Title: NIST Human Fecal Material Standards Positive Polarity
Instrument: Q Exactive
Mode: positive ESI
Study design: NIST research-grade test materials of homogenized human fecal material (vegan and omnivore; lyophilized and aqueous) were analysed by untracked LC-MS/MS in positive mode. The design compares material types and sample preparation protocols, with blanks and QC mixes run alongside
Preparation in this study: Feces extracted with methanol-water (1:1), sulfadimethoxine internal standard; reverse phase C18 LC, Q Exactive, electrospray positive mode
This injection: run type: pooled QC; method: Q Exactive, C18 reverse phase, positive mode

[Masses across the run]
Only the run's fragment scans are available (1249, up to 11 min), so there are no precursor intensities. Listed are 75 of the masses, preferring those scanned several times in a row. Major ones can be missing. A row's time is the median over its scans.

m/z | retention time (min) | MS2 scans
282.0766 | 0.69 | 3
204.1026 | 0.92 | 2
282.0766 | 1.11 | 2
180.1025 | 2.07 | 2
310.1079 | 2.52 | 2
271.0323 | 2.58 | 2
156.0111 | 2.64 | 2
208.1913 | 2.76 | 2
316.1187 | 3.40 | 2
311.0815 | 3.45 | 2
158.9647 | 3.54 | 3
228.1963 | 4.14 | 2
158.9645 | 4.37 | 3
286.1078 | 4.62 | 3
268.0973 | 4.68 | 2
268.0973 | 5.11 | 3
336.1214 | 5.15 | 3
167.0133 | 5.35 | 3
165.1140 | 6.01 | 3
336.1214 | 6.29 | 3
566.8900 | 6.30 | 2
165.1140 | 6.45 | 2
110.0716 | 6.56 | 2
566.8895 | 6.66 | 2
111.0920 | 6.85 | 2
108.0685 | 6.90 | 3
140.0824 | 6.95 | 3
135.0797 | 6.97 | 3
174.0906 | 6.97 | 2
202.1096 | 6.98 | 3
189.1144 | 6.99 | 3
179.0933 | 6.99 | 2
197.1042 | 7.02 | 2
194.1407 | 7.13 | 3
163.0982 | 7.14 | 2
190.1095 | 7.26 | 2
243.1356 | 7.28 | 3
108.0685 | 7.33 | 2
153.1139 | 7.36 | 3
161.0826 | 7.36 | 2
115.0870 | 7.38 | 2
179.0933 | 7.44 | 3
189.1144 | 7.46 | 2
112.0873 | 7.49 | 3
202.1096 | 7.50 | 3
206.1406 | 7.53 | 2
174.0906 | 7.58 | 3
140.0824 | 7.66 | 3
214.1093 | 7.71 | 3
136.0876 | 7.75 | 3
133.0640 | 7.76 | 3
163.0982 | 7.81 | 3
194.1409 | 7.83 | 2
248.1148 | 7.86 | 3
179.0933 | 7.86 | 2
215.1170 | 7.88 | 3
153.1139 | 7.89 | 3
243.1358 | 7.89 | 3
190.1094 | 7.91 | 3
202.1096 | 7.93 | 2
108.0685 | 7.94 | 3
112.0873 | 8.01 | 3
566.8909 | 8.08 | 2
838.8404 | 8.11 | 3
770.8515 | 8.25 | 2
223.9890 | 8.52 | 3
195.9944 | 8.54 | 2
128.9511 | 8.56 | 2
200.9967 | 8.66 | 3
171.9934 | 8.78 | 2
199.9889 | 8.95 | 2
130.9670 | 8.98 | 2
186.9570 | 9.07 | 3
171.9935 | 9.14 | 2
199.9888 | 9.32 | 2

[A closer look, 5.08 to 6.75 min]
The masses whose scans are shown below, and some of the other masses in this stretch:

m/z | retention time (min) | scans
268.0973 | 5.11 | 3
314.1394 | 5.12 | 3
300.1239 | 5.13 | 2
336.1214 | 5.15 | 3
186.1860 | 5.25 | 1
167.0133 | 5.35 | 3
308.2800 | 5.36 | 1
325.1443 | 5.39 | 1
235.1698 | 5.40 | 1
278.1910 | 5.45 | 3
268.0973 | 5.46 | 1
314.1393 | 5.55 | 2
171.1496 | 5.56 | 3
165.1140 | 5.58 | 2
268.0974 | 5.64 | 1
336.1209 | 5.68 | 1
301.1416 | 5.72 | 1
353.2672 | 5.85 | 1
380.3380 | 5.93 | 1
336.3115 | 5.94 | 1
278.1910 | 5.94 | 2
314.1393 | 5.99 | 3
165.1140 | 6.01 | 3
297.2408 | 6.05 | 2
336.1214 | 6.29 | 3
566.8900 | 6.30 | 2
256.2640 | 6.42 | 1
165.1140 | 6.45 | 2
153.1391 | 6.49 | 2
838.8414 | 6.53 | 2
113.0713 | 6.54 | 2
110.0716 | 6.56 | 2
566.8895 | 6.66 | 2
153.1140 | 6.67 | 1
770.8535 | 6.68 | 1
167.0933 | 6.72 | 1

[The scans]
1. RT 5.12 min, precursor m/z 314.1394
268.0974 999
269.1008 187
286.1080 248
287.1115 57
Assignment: [M+H]+ of C18H19NO4: Coumarin 314, CCOC(=O)c1cc2cc3c4c(c2oc1=O)CCCN4CCC3. Estimated probability 0.94. Class: Coumarins and derivatives.
Candidates for C18H19NO4 [M+H]+, with the chance of each:
94% Coumarin 314, CCOC(=O)c1cc2cc3c4c(c2oc1=O)CCCN4CCC3
6% none of these
Annotated peaks:
268.0974: C16H14NO3+ (loss of C2H6O)
286.1080: C16H16NO4+ (loss of C2H4)

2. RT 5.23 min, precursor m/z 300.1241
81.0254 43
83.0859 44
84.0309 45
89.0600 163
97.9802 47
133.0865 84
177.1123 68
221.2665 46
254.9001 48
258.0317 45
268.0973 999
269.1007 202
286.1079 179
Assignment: Likely formula C17H17NO4 ([M+H]+, ion C17H18NO4+). Estimated probability 0.94.
Candidates for C17H17NO4 [M+H]+, with the chance of each:
20% COC(=O)c1cc2cc3c4c(c2oc1=O)CCCN4CCC3 (in silico)
80% none of these
Annotated peaks:
83.0859: C6H11+
268.0973: C16H14NO3+ (loss of CH4O)
286.1079: C16H16NO4+ (loss of CH2)

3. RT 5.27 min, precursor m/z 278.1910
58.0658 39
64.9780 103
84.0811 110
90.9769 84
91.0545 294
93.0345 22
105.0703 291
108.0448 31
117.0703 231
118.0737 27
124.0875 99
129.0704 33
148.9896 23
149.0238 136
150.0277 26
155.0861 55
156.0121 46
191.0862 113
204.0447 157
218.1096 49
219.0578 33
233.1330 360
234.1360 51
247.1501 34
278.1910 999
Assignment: The ion is C20H24N+. Estimated probability 1.00.
Annotated peaks:
58.0658: C3H8N+
84.0811: C5H10N+ (loss of C15H14)
91.0545: C7H7+ (loss of C13H17N)
105.0703: C8H9+ (loss of C12H15N)
117.0703: C9H9+ (loss of C11H15N)
129.0704: C10H9+ (loss of C10H15N)
155.0861: C12H11+ (loss of C8H13N)
191.0862: C15H11+ (loss of C5H13N)
218.1096: C17H14+•
233.1330: C18H17+ (loss of C2H7N)
278.1910: C20H24N+ (precursor)

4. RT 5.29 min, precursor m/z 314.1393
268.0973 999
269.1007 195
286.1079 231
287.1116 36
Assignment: [M+H]+ of C18H19NO4: Coumarin 314, CCOC(=O)c1cc2cc3c4c(c2oc1=O)CCCN4CCC3. Estimated probability 0.94.
Candidates for C18H19NO4 [M+H]+, with the chance of each:
94% Coumarin 314, CCOC(=O)c1cc2cc3c4c(c2oc1=O)CCCN4CCC3
6% none of these
Annotated peaks:
268.0973: C16H14NO3+ (loss of C2H6O)
286.1079: C16H16NO4+ (loss of C2H4)

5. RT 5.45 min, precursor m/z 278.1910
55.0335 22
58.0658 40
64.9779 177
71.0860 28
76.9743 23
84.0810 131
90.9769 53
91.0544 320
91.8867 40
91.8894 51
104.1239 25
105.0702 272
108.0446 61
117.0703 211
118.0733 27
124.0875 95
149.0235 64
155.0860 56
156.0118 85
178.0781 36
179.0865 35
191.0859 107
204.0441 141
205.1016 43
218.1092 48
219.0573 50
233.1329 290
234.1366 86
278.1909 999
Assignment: The ion is C20H24N+. Estimated probability 1.00. Class: Dibenzocycloheptenes.
Annotated peaks:
58.0658: C3H8N+
71.0860: C5H11+
84.0810: C5H10N+ (loss of C15H14)
91.0544: C7H7+ (loss of C13H17N)
105.0702: C8H9+ (loss of C12H15N)
117.0703: C9H9+ (loss of C11H15N)
155.0860: C12H11+ (loss of C8H13N)
178.0781: C14H10+•
179.0865: C14H11+ (loss of C6H13N)
191.0859: C15H11+ (loss of C5H13N)
205.1016: C16H13+ (loss of C4H11N)
218.1092: C17H14+•
233.1329: C18H17+ (loss of C2H7N)
278.1909: C20H24N+ (precursor)

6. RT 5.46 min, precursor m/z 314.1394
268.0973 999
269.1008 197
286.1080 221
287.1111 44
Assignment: [M+H]+ of C18H19NO4: Coumarin 314, CCOC(=O)c1cc2cc3c4c(c2oc1=O)CCCN4CCC3. Estimated probability 0.94.
Candidates for C18H19NO4 [M+H]+, with the chance of each:
94% Coumarin 314, CCOC(=O)c1cc2cc3c4c(c2oc1=O)CCCN4CCC3
6% none of these
Annotated peaks:
268.0973: C16H14NO3+ (loss of C2H6O)
286.1080: C16H16NO4+ (loss of C2H4)

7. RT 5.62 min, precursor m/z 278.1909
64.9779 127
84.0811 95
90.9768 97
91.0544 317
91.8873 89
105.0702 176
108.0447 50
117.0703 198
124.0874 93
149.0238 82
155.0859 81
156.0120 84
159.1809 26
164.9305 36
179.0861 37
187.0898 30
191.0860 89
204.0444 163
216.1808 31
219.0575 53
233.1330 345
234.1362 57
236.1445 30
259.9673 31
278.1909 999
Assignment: The ion is C20H24N+. Estimated probability 1.00.
Annotated peaks:
84.0811: C5H10N+ (loss of C15H14)
91.0544: C7H7+ (loss of C13H17N)
105.0702: C8H9+ (loss of C12H15N)
117.0703: C9H9+ (loss of C11H15N)
155.0859: C12H11+ (loss of C8H13N)
179.0861: C14H11+ (loss of C6H13N)
191.0860: C15H11+ (loss of C5H13N)
233.1330: C18H17+ (loss of C2H7N)
236.1445: C17H18N+ (loss of C3H6)
278.1909: C20H24N+ (precursor)

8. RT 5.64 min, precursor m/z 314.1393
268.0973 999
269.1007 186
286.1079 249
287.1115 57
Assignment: [M+H]+ of C18H19NO4: Coumarin 314, CCOC(=O)c1cc2cc3c4c(c2oc1=O)CCCN4CCC3. Estimated probability 0.94.
Candidates for C18H19NO4 [M+H]+, with the chance of each:
94% Coumarin 314, CCOC(=O)c1cc2cc3c4c(c2oc1=O)CCCN4CCC3
6% none of these
Annotated peaks:
268.0973: C16H14NO3+ (loss of C2H6O)
286.1079: C16H16NO4+ (loss of C2H4)

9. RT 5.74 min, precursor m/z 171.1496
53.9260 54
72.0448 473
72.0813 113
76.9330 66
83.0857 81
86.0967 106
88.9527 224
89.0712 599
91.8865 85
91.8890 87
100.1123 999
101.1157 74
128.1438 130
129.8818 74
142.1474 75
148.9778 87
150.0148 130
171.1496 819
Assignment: Likely formula C9H18N2O ([M+H]+, ion C9H19N2O+). Estimated probability 0.91.
Candidates for C9H18N2O [M+H]+, with the chance of each:
4% 3-amino-N-cyclohexylpropanamide, NCCC(=O)NC1CCCCC1
4% 1-Cyclohexyl-3-ethylurea, CCNC(=O)NC1CCCCC1
3% 2-amino-N-cyclohexylpropanamide, CC(N)C(=O)NC1CCCCC1
89% none of these
Annotated peaks:
72.0448: C3H6NO+ (loss of C6H13N)
72.0813: C4H10N+ (loss of C5H9NO)
83.0857: C6H11+ (loss of C3H8N2O)
86.0967: C5H12N+ (loss of C4H7NO)
89.0712: C3H9N2O+ (loss of C6H10)
100.1123: C6H14N+ (loss of C3H5NO)
128.1438: C8H18N+ (loss of HNCO)
171.1496: C9H19N2O+ (precursor)

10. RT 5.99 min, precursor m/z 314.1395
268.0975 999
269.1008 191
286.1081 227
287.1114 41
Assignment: [M+H]+ of C18H19NO4: Coumarin 314, CCOC(=O)c1cc2cc3c4c(c2oc1=O)CCCN4CCC3. Estimated probability 0.93. Class: Coumarins and derivatives.
Candidates for C18H19NO4 [M+H]+, with the chance of each:
93% Coumarin 314, CCOC(=O)c1cc2cc3c4c(c2oc1=O)CCCN4CCC3
7% none of these
Annotated peaks:
268.0975: C16H14NO3+ (loss of C2H6O)
286.1081: C16H16NO4+ (loss of C2H4)

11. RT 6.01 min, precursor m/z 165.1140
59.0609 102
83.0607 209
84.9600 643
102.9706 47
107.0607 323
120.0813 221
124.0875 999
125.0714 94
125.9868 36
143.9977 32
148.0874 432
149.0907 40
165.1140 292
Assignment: The ion is C8H13N4+. Estimated probability 1.00.
Annotated peaks:
59.0609: C2H7N2+ (loss of C6H6N2)
83.0607: C4H7N2+ (loss of C4H6N2)
107.0607: C6H7N2+ (loss of C2H6N2)
124.0875: C6H10N3+ (loss of C2H3N)
148.0874: C8H10N3+ (loss of NH3)
165.1140: C8H13N4+ (precursor)

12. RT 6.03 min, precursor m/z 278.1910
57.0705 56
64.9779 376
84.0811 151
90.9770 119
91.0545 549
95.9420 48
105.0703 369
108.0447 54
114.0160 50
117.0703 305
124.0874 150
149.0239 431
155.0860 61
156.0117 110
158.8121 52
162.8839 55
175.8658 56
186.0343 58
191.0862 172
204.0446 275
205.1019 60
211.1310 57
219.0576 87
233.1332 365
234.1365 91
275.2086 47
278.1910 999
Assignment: The ion is C20H24N+. Estimated probability 1.00.
Annotated peaks:
57.0705: C4H9+
84.0811: C5H10N+ (loss of C15H14)
91.0545: C7H7+ (loss of C13H17N)
105.0703: C8H9+ (loss of C12H15N)
117.0703: C9H9+ (loss of C11H15N)
155.0860: C12H11+ (loss of C8H13N)
191.0862: C15H11+ (loss of C5H13N)
205.1019: C16H13+ (loss of C4H11N)
233.1332: C18H17+ (loss of C2H7N)
278.1910: C20H24N+ (precursor)

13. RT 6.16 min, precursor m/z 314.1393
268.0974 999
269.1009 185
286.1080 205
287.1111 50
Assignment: Coumarin 314, CCOC(=O)c1cc2cc3c4c(c2oc1=O)CCCN4CCC3 or a close isomer (C18H19NO4, [M+H]+). Estimated probability 0.95.
Candidates for C18H19NO4 [M+H]+, with the chance of each:
48% Coumarin 314, CCOC(=O)c1cc2cc3c4c(c2oc1=O)CCCN4CCC3
52% none of these
Annotated peaks:
268.0974: C16H14NO3+ (loss of C2H6O)
286.1080: C16H16NO4+ (loss of C2H4)

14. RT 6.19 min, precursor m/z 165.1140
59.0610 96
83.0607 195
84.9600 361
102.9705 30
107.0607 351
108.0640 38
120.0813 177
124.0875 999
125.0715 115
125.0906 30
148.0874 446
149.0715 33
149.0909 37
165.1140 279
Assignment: The ion is C8H13N4+. Estimated probability 1.00.
Annotated peaks:
59.0610: C2H7N2+ (loss of C6H6N2)
83.0607: C4H7N2+ (loss of C4H6N2)
107.0607: C6H7N2+ (loss of C2H6N2)
124.0875: C6H10N3+ (loss of C2H3N)
148.0874: C8H10N3+ (loss of NH3)
165.1140: C8H13N4+ (precursor)

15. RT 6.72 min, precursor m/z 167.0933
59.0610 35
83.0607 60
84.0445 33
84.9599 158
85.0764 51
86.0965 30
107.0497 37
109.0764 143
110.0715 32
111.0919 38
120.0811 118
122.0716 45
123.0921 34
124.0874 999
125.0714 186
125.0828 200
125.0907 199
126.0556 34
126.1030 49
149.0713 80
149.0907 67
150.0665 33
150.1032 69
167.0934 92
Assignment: Likely formula C7H10N4O ([M+H]+, ion C7H11N4O+). Estimated probability 0.85.
Candidates for C7H10N4O [M+H]+, with the chance of each:
6% N-(2-amino-6-methylpyrimidin-4-yl)acetamide, CC(=O)Nc1cc(C)nc(N)n1
5% CC(=O)Nc1nnc(C)c(C)n1 (in silico)
89% none of these
Annotated peaks:
83.0607: C4H7N2+ (loss of C3H4N2O)
85.0764: C4H9N2+ (loss of C3H2N2O)
109.0764: C6H9N2+ (loss of CH2N2O)
122.0716: C6H8N3+ (loss of CH3NO)
124.0874: C6H10N3+ (loss of HNCO)
125.0714: C6H9N2O+ (loss of CH2N2)
125.0828: C5H9N4+ (loss of C2H2O)
167.0934: C7H11N4O+ (precursor)

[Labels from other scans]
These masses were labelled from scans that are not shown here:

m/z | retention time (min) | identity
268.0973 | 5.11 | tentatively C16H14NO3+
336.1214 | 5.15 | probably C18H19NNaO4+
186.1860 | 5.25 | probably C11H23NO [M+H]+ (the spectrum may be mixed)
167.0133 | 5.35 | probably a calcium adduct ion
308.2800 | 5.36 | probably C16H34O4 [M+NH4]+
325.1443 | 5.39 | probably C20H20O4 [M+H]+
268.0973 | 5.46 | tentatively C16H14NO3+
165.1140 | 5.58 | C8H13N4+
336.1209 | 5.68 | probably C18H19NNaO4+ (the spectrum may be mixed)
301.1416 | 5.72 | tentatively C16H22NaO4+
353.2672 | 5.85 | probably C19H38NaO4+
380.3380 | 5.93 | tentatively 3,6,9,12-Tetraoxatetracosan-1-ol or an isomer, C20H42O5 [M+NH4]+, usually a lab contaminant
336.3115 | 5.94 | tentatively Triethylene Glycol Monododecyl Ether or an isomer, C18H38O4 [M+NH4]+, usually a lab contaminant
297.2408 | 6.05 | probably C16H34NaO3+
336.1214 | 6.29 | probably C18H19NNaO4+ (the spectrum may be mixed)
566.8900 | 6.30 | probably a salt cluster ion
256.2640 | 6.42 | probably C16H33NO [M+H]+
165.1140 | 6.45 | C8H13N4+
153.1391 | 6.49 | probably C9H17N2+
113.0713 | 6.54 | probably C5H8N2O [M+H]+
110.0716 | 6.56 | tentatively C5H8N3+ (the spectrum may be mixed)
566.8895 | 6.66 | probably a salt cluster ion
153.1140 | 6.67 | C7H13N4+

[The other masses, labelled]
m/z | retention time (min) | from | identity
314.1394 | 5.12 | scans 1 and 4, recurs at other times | Coumarin 314, C18H19NO4 [M+H]+, usually a lab contaminant (perhaps background, or a peak's tail)
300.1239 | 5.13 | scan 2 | probably C17H17NO4 [M+H]+
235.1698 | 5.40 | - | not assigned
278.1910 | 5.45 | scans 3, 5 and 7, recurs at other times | C20H24N+ (perhaps background, or a peak's tail)
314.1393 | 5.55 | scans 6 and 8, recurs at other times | Coumarin 314, C18H19NO4 [M+H]+, usually a lab contaminant (perhaps background, or a peak's tail)
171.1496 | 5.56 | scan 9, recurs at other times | probably C9H18N2O [M+H]+ (perhaps background, or a peak's tail)
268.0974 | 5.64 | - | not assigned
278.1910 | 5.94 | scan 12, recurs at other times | C20H24N+ (perhaps background, or a peak's tail)
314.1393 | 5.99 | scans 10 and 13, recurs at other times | Coumarin 314, C18H19NO4 [M+H]+, usually a lab contaminant (perhaps background, or a peak's tail)
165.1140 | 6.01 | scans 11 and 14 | C8H13N4+
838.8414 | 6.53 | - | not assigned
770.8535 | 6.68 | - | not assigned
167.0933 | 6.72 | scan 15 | probably C7H10N4O [M+H]+